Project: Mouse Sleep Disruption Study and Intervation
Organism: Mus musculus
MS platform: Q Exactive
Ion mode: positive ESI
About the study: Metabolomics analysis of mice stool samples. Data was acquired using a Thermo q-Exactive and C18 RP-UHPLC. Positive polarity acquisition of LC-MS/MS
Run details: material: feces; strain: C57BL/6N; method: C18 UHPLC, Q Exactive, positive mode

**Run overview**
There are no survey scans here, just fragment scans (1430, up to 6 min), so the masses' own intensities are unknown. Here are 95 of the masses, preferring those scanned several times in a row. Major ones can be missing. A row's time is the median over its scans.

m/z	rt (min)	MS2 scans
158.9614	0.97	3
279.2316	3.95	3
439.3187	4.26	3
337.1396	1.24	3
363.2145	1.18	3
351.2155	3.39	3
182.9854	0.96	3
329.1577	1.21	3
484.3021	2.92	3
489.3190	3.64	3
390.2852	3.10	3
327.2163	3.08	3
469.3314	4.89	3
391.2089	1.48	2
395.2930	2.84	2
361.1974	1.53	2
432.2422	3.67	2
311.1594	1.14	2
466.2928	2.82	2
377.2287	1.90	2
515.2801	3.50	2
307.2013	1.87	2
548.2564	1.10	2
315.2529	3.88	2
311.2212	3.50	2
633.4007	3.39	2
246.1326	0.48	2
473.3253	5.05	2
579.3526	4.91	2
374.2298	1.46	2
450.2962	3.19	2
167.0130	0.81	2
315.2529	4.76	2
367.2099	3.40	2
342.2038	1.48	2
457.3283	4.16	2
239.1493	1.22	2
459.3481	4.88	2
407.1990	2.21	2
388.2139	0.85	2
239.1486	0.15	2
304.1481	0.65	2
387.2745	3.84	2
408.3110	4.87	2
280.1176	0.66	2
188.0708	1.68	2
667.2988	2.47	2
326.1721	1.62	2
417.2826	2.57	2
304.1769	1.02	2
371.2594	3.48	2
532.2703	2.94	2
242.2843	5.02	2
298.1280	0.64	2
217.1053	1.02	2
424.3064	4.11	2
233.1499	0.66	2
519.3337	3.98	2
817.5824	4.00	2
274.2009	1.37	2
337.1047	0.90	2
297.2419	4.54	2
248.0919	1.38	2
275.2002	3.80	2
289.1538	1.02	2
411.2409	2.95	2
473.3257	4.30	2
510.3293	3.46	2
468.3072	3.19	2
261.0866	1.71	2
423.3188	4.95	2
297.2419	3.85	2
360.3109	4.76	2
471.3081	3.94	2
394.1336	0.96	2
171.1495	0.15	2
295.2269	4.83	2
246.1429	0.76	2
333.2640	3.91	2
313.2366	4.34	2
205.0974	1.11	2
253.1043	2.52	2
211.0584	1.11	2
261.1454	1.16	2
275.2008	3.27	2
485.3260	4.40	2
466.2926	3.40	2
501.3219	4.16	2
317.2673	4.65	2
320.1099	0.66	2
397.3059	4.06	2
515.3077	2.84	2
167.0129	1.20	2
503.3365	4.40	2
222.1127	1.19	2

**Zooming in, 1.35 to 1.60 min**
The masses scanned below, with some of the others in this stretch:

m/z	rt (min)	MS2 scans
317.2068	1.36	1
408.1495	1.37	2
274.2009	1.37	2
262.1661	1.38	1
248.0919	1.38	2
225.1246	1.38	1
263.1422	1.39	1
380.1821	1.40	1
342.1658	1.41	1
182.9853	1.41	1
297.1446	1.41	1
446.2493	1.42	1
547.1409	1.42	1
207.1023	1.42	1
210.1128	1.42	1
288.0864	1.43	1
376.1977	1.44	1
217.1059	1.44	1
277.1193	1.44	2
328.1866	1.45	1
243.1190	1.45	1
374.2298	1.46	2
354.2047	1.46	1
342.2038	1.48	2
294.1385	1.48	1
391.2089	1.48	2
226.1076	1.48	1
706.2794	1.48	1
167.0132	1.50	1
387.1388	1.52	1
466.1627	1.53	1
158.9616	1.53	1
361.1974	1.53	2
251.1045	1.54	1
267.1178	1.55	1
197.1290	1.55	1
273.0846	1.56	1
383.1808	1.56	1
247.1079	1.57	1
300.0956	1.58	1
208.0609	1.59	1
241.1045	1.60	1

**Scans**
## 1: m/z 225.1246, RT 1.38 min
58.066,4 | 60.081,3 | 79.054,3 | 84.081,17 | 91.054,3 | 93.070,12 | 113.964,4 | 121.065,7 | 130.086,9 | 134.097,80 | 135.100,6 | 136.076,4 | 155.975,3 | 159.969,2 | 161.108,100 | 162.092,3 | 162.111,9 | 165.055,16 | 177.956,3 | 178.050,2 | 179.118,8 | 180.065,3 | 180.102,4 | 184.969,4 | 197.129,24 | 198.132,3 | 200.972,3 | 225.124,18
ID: C11H17N2O3+; most likely C11H16N2O3 as [M+H]+. No structure assigned. Class: Carboxylic acids and derivatives.
Peak assignments: 225.124 = C11H17N2O3+ (precursor) | 197.129 = C10H17N2O2+ (CO lost) | 179.118 = C10H15N2O+ (CH2O2 lost) | 165.055 = C9H9O3+ (C2H8N2 lost) | 161.108 = C10H13N2+ (CH2O2 + H2O lost) | 136.076 = C8H10NO+ (C3H7NO2 lost) | 134.097 = C9H12N+ (C2H5NO3 lost) | 130.086 = C6H12NO2+ (C5H5NO lost) | 121.065 = C8H9O+ | 93.070 = C7H9+ | 84.081 = C5H10N+
Possible structures for C11H16N2O3 [M+H]+ (probability): 0.20 2-amino-6-(2-formylpyrrol-1-yl)hexanoic acid, NC(CCCCn1cccc1C=O)C(=O)O | 0.05 O=CNC(CCCCn1cccc1)C(=O)O (in silico) | 0.75 something else

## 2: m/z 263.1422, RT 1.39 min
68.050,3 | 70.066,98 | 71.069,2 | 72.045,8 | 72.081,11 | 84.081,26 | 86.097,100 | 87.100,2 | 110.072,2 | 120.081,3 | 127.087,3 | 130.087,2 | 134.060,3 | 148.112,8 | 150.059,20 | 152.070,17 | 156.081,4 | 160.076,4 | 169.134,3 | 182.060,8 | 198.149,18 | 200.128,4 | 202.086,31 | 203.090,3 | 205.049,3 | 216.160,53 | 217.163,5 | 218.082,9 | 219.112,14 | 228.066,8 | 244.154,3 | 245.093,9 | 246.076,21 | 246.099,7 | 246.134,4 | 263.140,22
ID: Likely Leu-met, CSCCC(NC(=O)C(N)CC(C)C)C(=O)O or a close isomer (C11H22N2O3S, [M+H]+). Class: Carboxylic acids and derivatives.
Peak assignments: 263.140 = C11H23N2O3S+ (precursor) | 216.160 = C11H22NO3+ (HNS lost) | 198.149 = C11H20NO2+ (H3NOS lost) | 152.070 = C8H10NO2+ | 150.059 = C5H12NO2S+ | 148.112 = C10H14N+ | 86.097 = C5H12N+ | 84.081 = C5H10N+ | 72.081 = C4H10N+ | 72.045 = C3H6NO+ | 70.066 = C4H8N+
Possible structures for C11H22N2O3S [M+H]+ (probability): 0.27 Leu-met, CSCCC(NC(=O)C(N)CC(C)C)C(=O)O | 0.06 H-Ile-Met-OH, CCC(C)C(N)C(=O)NC(CCSC)C(=O)O | 0.67 something else

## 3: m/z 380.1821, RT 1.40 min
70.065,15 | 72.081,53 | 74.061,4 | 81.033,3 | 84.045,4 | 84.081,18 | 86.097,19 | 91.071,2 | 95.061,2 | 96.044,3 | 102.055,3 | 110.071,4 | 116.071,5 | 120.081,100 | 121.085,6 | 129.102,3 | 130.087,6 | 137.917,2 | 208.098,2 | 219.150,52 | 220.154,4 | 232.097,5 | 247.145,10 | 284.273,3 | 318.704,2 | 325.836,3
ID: Tentatively Val-Phe-Asp, CC(C)C(N)C(=O)NC(Cc1ccccc1)C(=O)NC(CC(=O)O)C(=O)O or a related isomer (C18H25N3O6, [M+H]+). Class: Polypeptides.
Peak assignments: 247.145 = C14H19N2O2+ | 232.097 = C13H14NO3+ | 219.150 = C13H19N2O+ | 130.087 = C6H12NO2+ | 120.081 = C8H10N+ | 116.071 = C5H10NO2+ | 110.071 = C5H8N3+ | 86.097 = C5H12N+ | 84.081 = C5H10N+ | 84.045 = C4H6NO+ | 72.081 = C4H10N+ | 70.065 = C4H8N+

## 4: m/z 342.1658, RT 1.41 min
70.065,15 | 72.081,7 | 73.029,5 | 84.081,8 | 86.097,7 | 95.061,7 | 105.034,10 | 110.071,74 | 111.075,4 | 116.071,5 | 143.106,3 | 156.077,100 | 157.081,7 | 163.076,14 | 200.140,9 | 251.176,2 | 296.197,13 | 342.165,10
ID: Ion formula probably C15H24N3O6+. Another ion of the same compound would help confirm this.
Peak assignments: 342.165 = C15H24N3O6+ (precursor) | 200.140 = C9H18N3O2+ | 163.076 = C10H11O2+ | 156.077 = C6H10N3O2+ | 116.071 = C5H10NO2+ | 110.071 = C5H8N3+ | 105.034 = C7H5O+ | 95.061 = C5H7N2+ | 86.097 = C5H12N+ | 84.081 = C5H10N+ | 73.029 = C3H5O2+ | 72.081 = C4H10N+ | 70.065 = C4H8N+

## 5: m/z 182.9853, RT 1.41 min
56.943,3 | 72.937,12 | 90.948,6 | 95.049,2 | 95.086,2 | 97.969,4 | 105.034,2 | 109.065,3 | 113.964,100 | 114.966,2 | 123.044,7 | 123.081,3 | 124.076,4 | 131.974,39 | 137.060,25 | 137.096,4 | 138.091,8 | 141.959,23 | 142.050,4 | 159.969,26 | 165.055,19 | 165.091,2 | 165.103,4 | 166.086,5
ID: Reads as inorganic or metal-containing ion.

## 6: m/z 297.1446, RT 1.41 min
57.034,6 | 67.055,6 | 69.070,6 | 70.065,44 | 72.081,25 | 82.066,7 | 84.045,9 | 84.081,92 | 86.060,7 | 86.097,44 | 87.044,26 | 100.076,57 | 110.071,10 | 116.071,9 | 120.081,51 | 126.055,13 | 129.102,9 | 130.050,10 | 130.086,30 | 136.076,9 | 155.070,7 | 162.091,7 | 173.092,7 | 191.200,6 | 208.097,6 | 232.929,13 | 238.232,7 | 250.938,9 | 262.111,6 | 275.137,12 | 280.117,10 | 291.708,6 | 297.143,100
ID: Ion formula C14H21N2O5+; adduct and structure open.
Peak assignments: 297.143 = C14H21N2O5+ (precursor) | 280.117 = C14H18NO5+ (NH3 lost) | 208.097 = C11H14NO3+ (C3H7NO2 lost) | 173.092 = C7H13N2O3+ | 162.091 = C10H12NO+ | 155.070 = C8H11O3+ | 136.076 = C8H10NO+ | 130.086 = C6H12NO2+ | 130.050 = C5H8NO3+ | 129.102 = C6H13N2O+ | 126.055 = C6H8NO2+ | 120.081 = C8H10N+ | 116.071 = C5H10NO2+ | 100.076 = C5H10NO+ | 87.044 = C4H7O2+ | 86.097 = C5H12N+ | 86.060 = C4H8NO+ | 84.081 = C5H10N+ | 84.045 = C4H6NO+ | 82.066 = C5H8N+ | 72.081 = C4H10N+ | 70.065 = C4H8N+ | 69.070 = C5H9+ | 67.055 = C5H7+ | 57.034 = C3H5O+

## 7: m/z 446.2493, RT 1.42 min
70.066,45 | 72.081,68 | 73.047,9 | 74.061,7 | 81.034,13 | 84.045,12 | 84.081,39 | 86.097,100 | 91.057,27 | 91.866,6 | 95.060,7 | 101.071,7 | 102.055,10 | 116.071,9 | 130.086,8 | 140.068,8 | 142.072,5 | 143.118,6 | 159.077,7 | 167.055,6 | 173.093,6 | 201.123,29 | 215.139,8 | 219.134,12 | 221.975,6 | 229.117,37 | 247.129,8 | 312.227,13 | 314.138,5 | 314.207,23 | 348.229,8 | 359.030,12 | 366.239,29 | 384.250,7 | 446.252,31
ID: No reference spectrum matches. Formula candidates: C20H36N3O8+, score 0.16. Losses from the precursor: C5H8O4 to 314.207. Fragments with one fitting formula: 159.077 C6H11N2O3+, 116.071 C5H10NO2+, 102.055 C4H8NO2+, 101.071 C4H9N2O+, 95.060 C5H7N2+, 86.097 C5H12N+, 84.081 C5H10N+, 84.045 C4H6NO+, 81.034 C5H5O+, 74.061 C3H8NO+, 72.081 C4H10N+, 70.066 C4H8N+. Often a marker: 86.097 (leucine or isoleucine immonium), 84.081 (lysine or pipecolate immonium), 70.066 (proline immonium); isomers are possible.

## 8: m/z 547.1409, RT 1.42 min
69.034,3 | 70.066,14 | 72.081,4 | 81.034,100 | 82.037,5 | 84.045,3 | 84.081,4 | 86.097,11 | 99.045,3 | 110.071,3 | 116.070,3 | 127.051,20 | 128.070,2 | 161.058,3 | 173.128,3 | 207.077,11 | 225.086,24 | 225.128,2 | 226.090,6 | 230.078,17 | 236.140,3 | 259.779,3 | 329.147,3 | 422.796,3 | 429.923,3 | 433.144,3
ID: [M+H]+ of C20H27N4O12P; best candidate, uncertain: Cc1cn(C2CC(O)C(COP(=O)(O)OC3CC(n4cc(C)c(=O)[nH]c4=O)OC3CO)O2)c(=O)[nH]c1=O.
Peak assignments: 225.086 = C10H13N2O4+ | 127.051 = C5H7N2O2+ | 86.097 = C5H12N+ | 81.034 = C5H5O+ | 72.081 = C4H10N+ | 70.066 = C4H8N+

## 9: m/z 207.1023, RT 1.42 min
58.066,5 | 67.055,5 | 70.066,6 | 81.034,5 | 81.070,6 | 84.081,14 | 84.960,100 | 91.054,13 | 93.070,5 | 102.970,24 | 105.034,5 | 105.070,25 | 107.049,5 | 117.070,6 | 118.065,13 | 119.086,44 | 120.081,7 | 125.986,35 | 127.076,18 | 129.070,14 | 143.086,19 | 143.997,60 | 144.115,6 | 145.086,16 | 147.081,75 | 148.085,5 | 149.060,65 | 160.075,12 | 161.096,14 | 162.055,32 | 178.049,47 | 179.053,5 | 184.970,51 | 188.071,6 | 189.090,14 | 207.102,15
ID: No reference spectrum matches. No confident formula. Losses from the precursor: CH2O2 to 161.096, C2H4O2 to 147.081, CH2O2 + H2O to 143.086. Fragments with one fitting formula: 143.086 C11H11+, 129.070 C10H9+, 119.086 C9H11+, 117.070 C9H9+, 105.070 C8H9+, 91.054 C7H7+, 84.081 C5H10N+, 81.070 C6H9+, 70.066 C4H8N+, 58.066 C3H8N+.

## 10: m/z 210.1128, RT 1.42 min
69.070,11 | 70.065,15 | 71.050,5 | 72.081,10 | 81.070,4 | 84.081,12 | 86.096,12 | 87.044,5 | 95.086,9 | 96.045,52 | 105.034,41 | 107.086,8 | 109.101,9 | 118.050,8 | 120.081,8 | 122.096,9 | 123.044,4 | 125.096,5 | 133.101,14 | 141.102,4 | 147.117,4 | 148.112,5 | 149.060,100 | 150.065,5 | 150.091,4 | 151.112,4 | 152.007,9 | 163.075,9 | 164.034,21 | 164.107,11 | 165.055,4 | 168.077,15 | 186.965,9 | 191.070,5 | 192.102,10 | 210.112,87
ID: Ion formula C11H16NO3+; adduct and structure open.
Peak assignments: 210.112 = C11H16NO3+ (precursor) | 192.102 = C11H14NO2+ (H2O lost) | 165.055 = C9H9O3+ (C2H7N lost) | 164.107 = C10H14NO+ (CH2O2 lost) | 163.075 = C10H11O2+ (CH5NO lost) | 151.112 = C10H15O+ (CHNO2 lost) | 150.091 = C9H12NO+ (C2H4O2 lost) | 149.060 = C9H9O2+ (C2H7NO lost) | 148.112 = C10H14N+ (CH2O3 lost) | 125.096 = C8H13O+ (C3H3NO2 lost) | 123.044 = C7H7O2+ (C4H9NO lost) | 122.096 = C8H12N+ (C3H4O3 lost) | 120.081 = C8H10N+ (C3H6O3 lost) | 118.050 = C4H8NO3+ (C7H8 lost) | 109.101 = C8H13+ | 107.086 = C8H11+ | 105.034 = C7H5O+ | 96.045 = C5H6NO+ | 95.086 = C7H11+ | 87.044 = C4H7O2+ | 86.096 = C5H12N+ | 84.081 = C5H10N+ | 81.070 = C6H9+ | 72.081 = C4H10N+ | 71.050 = C4H7O+ | 70.065 = C4H8N+ | 69.070 = C5H9+

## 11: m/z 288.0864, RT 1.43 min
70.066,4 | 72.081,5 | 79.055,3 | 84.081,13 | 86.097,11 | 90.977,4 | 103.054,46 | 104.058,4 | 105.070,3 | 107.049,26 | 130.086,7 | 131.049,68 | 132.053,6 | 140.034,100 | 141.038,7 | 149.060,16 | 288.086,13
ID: C15H14NO5+; most likely C15H13NO5 as [M+H]+. No structure assigned.
Peak assignments: 288.086 = C15H14NO5+ (precursor) | 149.060 = C9H9O2+ | 140.034 = C6H6NO3+ | 131.049 = C9H7O+ | 107.049 = C7H7O+ | 103.054 = C8H7+ | 70.066 = C4H8N+
Possible structures for C15H13NO5 [M+H]+ (probability): 0.17 O=C(OC(Cc1ccccc1)C(=O)O)c1cccnc1O (in silico) | 0.10 O=C(O)c1ccc(=O)n(C(Cc2ccccc2)C(=O)O)c1 | 0.73 something else

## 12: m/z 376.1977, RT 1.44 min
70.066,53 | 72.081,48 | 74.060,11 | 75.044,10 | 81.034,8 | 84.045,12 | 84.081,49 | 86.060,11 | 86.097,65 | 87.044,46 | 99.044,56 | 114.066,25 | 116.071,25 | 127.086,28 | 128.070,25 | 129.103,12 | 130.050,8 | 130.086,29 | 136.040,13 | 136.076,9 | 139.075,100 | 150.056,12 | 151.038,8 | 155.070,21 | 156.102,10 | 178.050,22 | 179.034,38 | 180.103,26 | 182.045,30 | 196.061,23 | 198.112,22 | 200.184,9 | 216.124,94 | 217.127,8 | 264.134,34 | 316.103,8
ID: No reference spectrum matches. Formula candidates: C18H26N5O4+, score 0.24. Fragments with one fitting formula: 156.102 C8H14NO2+, 130.050 C5H8NO3+, 129.103 C6H13N2O+, 116.071 C5H10NO2+, 99.044 C5H7O2+, 87.044 C4H7O2+, 86.097 C5H12N+, 86.060 C4H8NO+, 84.081 C5H10N+, 84.045 C4H6NO+, 75.044 C3H7O2+, 74.060 C3H8NO+, 72.081 C4H10N+, 70.066 C4H8N+. Often a marker: 86.097 (leucine or isoleucine immonium), 84.081 (lysine or pipecolate immonium), 70.066 (proline immonium); isomers are possible.

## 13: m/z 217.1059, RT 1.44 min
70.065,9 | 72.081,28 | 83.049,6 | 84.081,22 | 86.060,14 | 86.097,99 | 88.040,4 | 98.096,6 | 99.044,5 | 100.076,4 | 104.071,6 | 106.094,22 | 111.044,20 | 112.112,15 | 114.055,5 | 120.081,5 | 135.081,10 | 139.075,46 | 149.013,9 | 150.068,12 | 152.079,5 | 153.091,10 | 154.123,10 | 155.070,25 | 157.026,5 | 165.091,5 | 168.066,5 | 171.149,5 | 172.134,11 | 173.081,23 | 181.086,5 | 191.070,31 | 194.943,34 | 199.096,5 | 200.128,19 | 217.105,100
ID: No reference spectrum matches. No confident formula. Fragments with one fitting formula: 120.081 C8H10N+, 112.112 C7H14N+, 98.096 C6H12N+, 86.097 C5H12N+, 86.060 C4H8NO+, 84.081 C5H10N+, 83.049 C5H7O+, 72.081 C4H10N+, 70.065 C4H8N+. Often a marker: 86.097 (leucine or isoleucine immonium), 84.081 (lysine or pipecolate immonium); isomers are possible.

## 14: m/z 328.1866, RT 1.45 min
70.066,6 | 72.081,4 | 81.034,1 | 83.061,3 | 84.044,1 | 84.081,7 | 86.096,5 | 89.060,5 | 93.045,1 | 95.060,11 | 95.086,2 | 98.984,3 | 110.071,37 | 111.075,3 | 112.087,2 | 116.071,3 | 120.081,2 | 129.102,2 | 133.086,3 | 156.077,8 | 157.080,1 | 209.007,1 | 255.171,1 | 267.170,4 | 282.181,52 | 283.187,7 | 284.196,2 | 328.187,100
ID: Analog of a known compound (CCCCCCCCC(=O)NC(Cc1c[nH]cn1)C(=O)O); mass difference +31.9898, +O2. Formula C15H25N3O5, [M+H]+. Likely change: two more oxygens. The scaffold is a hypothesis.
Peak assignments: 328.187 = C15H26N3O5+ (precursor) | 284.196 = C14H26N3O3+ (CO2 lost) | 282.181 = C14H24N3O3+ (CH2O2 lost) | 267.170 = C14H23N2O3+ (CH3NO2 lost) | 255.171 = C13H23N2O3+ (C2H3NO2 lost) | 156.077 = C6H10N3O2+ | 129.102 = C6H13N2O+ | 120.081 = C8H10N+ | 116.071 = C5H10NO2+ | 112.087 = C5H10N3+ | 110.071 = C5H8N3+ | 95.060 = C5H7N2+ | 93.045 = C5H5N2+ | 86.096 = C5H12N+ | 84.081 = C5H10N+ | 84.044 = C4H6NO+ | 83.061 = C4H7N2+ | 72.081 = C4H10N+ | 70.066 = C4H8N+

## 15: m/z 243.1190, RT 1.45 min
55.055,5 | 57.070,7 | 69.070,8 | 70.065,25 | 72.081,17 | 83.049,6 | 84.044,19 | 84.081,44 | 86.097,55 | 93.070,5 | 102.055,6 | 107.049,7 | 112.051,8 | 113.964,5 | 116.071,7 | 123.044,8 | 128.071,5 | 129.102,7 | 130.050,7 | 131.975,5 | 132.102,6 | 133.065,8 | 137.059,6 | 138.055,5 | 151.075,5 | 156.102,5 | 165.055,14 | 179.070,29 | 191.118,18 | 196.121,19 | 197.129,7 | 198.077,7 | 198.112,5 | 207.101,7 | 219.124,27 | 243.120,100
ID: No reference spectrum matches. No confident formula. Fragments with one fitting formula: 112.051 C4H6N3O+, 93.070 C7H9+, 69.070 C5H9+, 57.070 C4H9+, 55.055 C4H7+.

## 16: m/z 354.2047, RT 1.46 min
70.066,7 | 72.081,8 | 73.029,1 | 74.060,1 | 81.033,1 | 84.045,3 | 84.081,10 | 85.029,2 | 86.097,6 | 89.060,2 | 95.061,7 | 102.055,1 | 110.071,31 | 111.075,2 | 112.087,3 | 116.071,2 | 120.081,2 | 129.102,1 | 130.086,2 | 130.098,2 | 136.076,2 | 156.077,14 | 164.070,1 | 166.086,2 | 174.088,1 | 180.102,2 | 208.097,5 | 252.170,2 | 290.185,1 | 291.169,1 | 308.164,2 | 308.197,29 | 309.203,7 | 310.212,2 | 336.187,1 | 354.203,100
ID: C17H28N3O5+; most likely C17H27N3O5 as [M+H]+. No structure assigned.
Peak assignments: 354.203 = C17H28N3O5+ (precursor) | 310.212 = C16H28N3O3+ (CO2 lost) | 308.197 = C16H26N3O3+ (CH2O2 lost) | 291.169 = C16H23N2O3+ (CH5NO2 lost) | 252.170 = C13H22N3O2+ | 208.097 = C11H14NO3+ | 180.102 = C10H14NO2+ | 166.086 = C9H12NO2+ | 156.077 = C6H10N3O2+ | 136.076 = C8H10NO+ | 130.098 = C5H12N3O+ | 130.086 = C6H12NO2+ | 129.102 = C6H13N2O+ | 120.081 = C8H10N+ | 116.071 = C5H10NO2+ | 112.087 = C5H10N3+ | 110.071 = C5H8N3+ | 102.055 = C4H8NO2+ | 95.061 = C5H7N2+ | 86.097 = C5H12N+ | 85.029 = C4H5O2+ | 84.081 = C5H10N+ | 84.045 = C4H6NO+ | 81.033 = C5H5O+ | 74.060 = C3H8NO+ | 73.029 = C3H5O2+ | 72.081 = C4H10N+ | 70.066 = C4H8N+

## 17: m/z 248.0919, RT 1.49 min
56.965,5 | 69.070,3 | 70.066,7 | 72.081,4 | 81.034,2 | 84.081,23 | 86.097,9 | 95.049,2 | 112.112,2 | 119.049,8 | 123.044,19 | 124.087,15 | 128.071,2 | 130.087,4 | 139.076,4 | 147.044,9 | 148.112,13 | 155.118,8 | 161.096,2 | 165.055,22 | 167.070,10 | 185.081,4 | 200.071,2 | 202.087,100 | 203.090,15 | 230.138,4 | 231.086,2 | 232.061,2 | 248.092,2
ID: C13H14NO4+; most likely C13H13NO4 as [M+H]+. No structure assigned.
Peak assignments: 248.092 = C13H14NO4+ (precursor) | 202.087 = C12H12NO2+ (CH2O2 lost) | 167.070 = C9H11O3+ (C4H3NO lost) | 165.055 = C9H9O3+ (C4H5NO lost) | 148.112 = C10H14N+ (C3O4 lost) | 147.044 = C9H7O2+ | 139.076 = C8H11O2+ | 123.044 = C7H7O2+ | 119.049 = C8H7O+ | 84.081 = C5H10N+ | 70.066 = C4H8N+
Possible structures for C13H13NO4 [M+H]+ (probability): 0.40 2-(but-2-ynoylamino)-3-(4-hydroxyphenyl)propanoic acid, CC#CC(=O)NC(Cc1ccc(O)cc1)C(=O)O | 0.60 something else

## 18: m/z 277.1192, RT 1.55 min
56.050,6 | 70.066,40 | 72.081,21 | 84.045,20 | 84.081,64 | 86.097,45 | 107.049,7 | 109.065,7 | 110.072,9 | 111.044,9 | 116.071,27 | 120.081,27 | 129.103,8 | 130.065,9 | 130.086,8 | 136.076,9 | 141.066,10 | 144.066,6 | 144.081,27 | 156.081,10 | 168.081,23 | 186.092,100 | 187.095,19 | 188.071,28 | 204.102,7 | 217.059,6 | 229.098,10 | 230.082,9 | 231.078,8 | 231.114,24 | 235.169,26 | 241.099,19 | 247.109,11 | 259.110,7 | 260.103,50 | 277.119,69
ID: C14H17N2O4+; most likely C14H16N2O4 as [M+H]+. No structure assigned.
Peak assignments: 277.119 = C14H17N2O4+ (precursor) | 247.109 = C13H15N2O3+ (CH2O lost) | 231.114 = C13H15N2O2+ (CH2O2 lost) | 230.082 = C13H12NO3+ (CH5NO lost) | 229.098 = C13H13N2O2+ (CH4O2 lost) | 204.102 = C12H14NO2+ (C2H3NO2 lost) | 188.071 = C11H10NO2+ (C3H7NO2 lost) | 186.092 = C12H12NO+ (C2H5NO3 lost) | 168.081 = C12H10N+ | 156.081 = C11H10N+ | 144.081 = C10H10N+ | 144.066 = C6H10NO3+ | 141.066 = C6H9N2O2+ | 136.076 = C8H10NO+ | 130.086 = C6H12NO2+ | 130.065 = C9H8N+ | 129.103 = C6H13N2O+ | 120.081 = C8H10N+ | 116.071 = C5H10NO2+ | 111.044 = C6H7O2+ | 109.065 = C7H9O+ | 107.049 = C7H7O+ | 86.097 = C5H12N+ | 84.081 = C5H10N+ | 84.045 = C4H6NO+ | 72.081 = C4H10N+ | 70.066 = C4H8N+ | 56.050 = C3H6N+

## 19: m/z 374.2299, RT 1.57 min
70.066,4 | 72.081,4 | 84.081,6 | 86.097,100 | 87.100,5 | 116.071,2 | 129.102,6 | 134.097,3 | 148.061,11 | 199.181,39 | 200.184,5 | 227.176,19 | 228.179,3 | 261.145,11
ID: Tentatively Ile-Ile-Glu, CCC(C)C(N)C(=O)NC(C(=O)NC(CCC(=O)O)C(=O)O)C(C)CC or a related isomer (C17H31N3O6, [M+H]+).
Peak assignments: 261.145 = C11H21N2O5+ | 227.176 = C12H23N2O2+ | 199.181 = C11H23N2O+ | 148.061 = C5H10NO4+ | 129.102 = C6H13N2O+ | 86.097 = C5H12N+ | 84.081 = C5H10N+ | 72.081 = C4H10N+
Possible structures for C17H31N3O6 [M+H]+ (probability): 0.17 Ile-Ile-Glu, CCC(C)C(N)C(=O)NC(C(=O)NC(CCC(=O)O)C(=O)O)C(C)CC | 0.10 Leu-Leu-Glu, CC(C)CC(N)C(=O)NC(CC(C)C)C(=O)NC(CCC(=O)O)C(=O)O | 0.07 Ile-Leu-Glu, CCC(C)C(N)C(=O)NC(CC(C)C)C(=O)NC(CCC(=O)O)C(=O)O | 0.05 Leu-Ile-Glu, CCC(C)C(NC(=O)C(N)CC(C)C)C(=O)NC(CCC(=O)O)C(=O)O | 0.61 something else

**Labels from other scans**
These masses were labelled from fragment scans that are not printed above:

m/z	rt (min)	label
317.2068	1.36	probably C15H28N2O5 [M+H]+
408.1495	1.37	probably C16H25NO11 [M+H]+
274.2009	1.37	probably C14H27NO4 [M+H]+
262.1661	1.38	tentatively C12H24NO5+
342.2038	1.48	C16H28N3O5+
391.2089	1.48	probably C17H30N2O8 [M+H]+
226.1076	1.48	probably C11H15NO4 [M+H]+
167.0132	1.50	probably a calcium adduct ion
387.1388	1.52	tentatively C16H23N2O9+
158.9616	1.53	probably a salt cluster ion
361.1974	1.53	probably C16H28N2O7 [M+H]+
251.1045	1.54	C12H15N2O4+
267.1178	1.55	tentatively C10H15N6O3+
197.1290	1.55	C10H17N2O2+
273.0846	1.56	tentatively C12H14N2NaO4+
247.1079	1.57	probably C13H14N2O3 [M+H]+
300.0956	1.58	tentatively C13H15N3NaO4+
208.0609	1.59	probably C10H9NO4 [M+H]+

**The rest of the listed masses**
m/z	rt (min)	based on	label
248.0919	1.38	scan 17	probably C13H13NO4 [M+H]+
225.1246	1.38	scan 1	probably C11H16N2O3 [M+H]+
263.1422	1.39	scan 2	likely Leu-met or an isomer, C11H22N2O3S [M+H]+
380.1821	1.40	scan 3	tentatively Val-Phe-Asp or an isomer, C18H25N3O6 [M+H]+
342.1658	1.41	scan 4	tentatively C15H24N3O6+
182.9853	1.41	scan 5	probably an inorganic or metal-containing ion
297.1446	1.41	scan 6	C14H21N2O5+
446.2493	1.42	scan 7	no label
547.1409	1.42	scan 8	tentatively Cc1cn(C2CC(O)C(COP(=O)(O)OC3CC(n4cc(C)c(=O)[nH]c4=O)OC3CO)O2)c(=O)[nH]c1=O, C20H27N4O12P [M+H]+
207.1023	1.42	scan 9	no label
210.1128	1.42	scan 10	C11H16NO3+
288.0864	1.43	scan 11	probably C15H13NO5 [M+H]+
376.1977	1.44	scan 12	no label
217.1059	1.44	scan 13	no label
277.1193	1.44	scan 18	probably C14H16N2O4 [M+H]+
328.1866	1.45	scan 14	probably C15H25N3O5 [M+H]+
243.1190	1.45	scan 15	no label
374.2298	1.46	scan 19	tentatively Ile-Ile-Glu or an isomer, C17H31N3O6 [M+H]+
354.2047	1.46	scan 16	probably C17H27N3O5 [M+H]+
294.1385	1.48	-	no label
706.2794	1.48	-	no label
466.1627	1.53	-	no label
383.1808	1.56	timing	probably [M+Na]+ of the molecule that gives 361.1974 (C16H28N2O7)
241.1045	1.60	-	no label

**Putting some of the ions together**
- At 1.53 min, 2 masses probably come from one molecule, C16H28N2O7: 361.1974 [M+H]+ and 383.1808 [M+Na]+.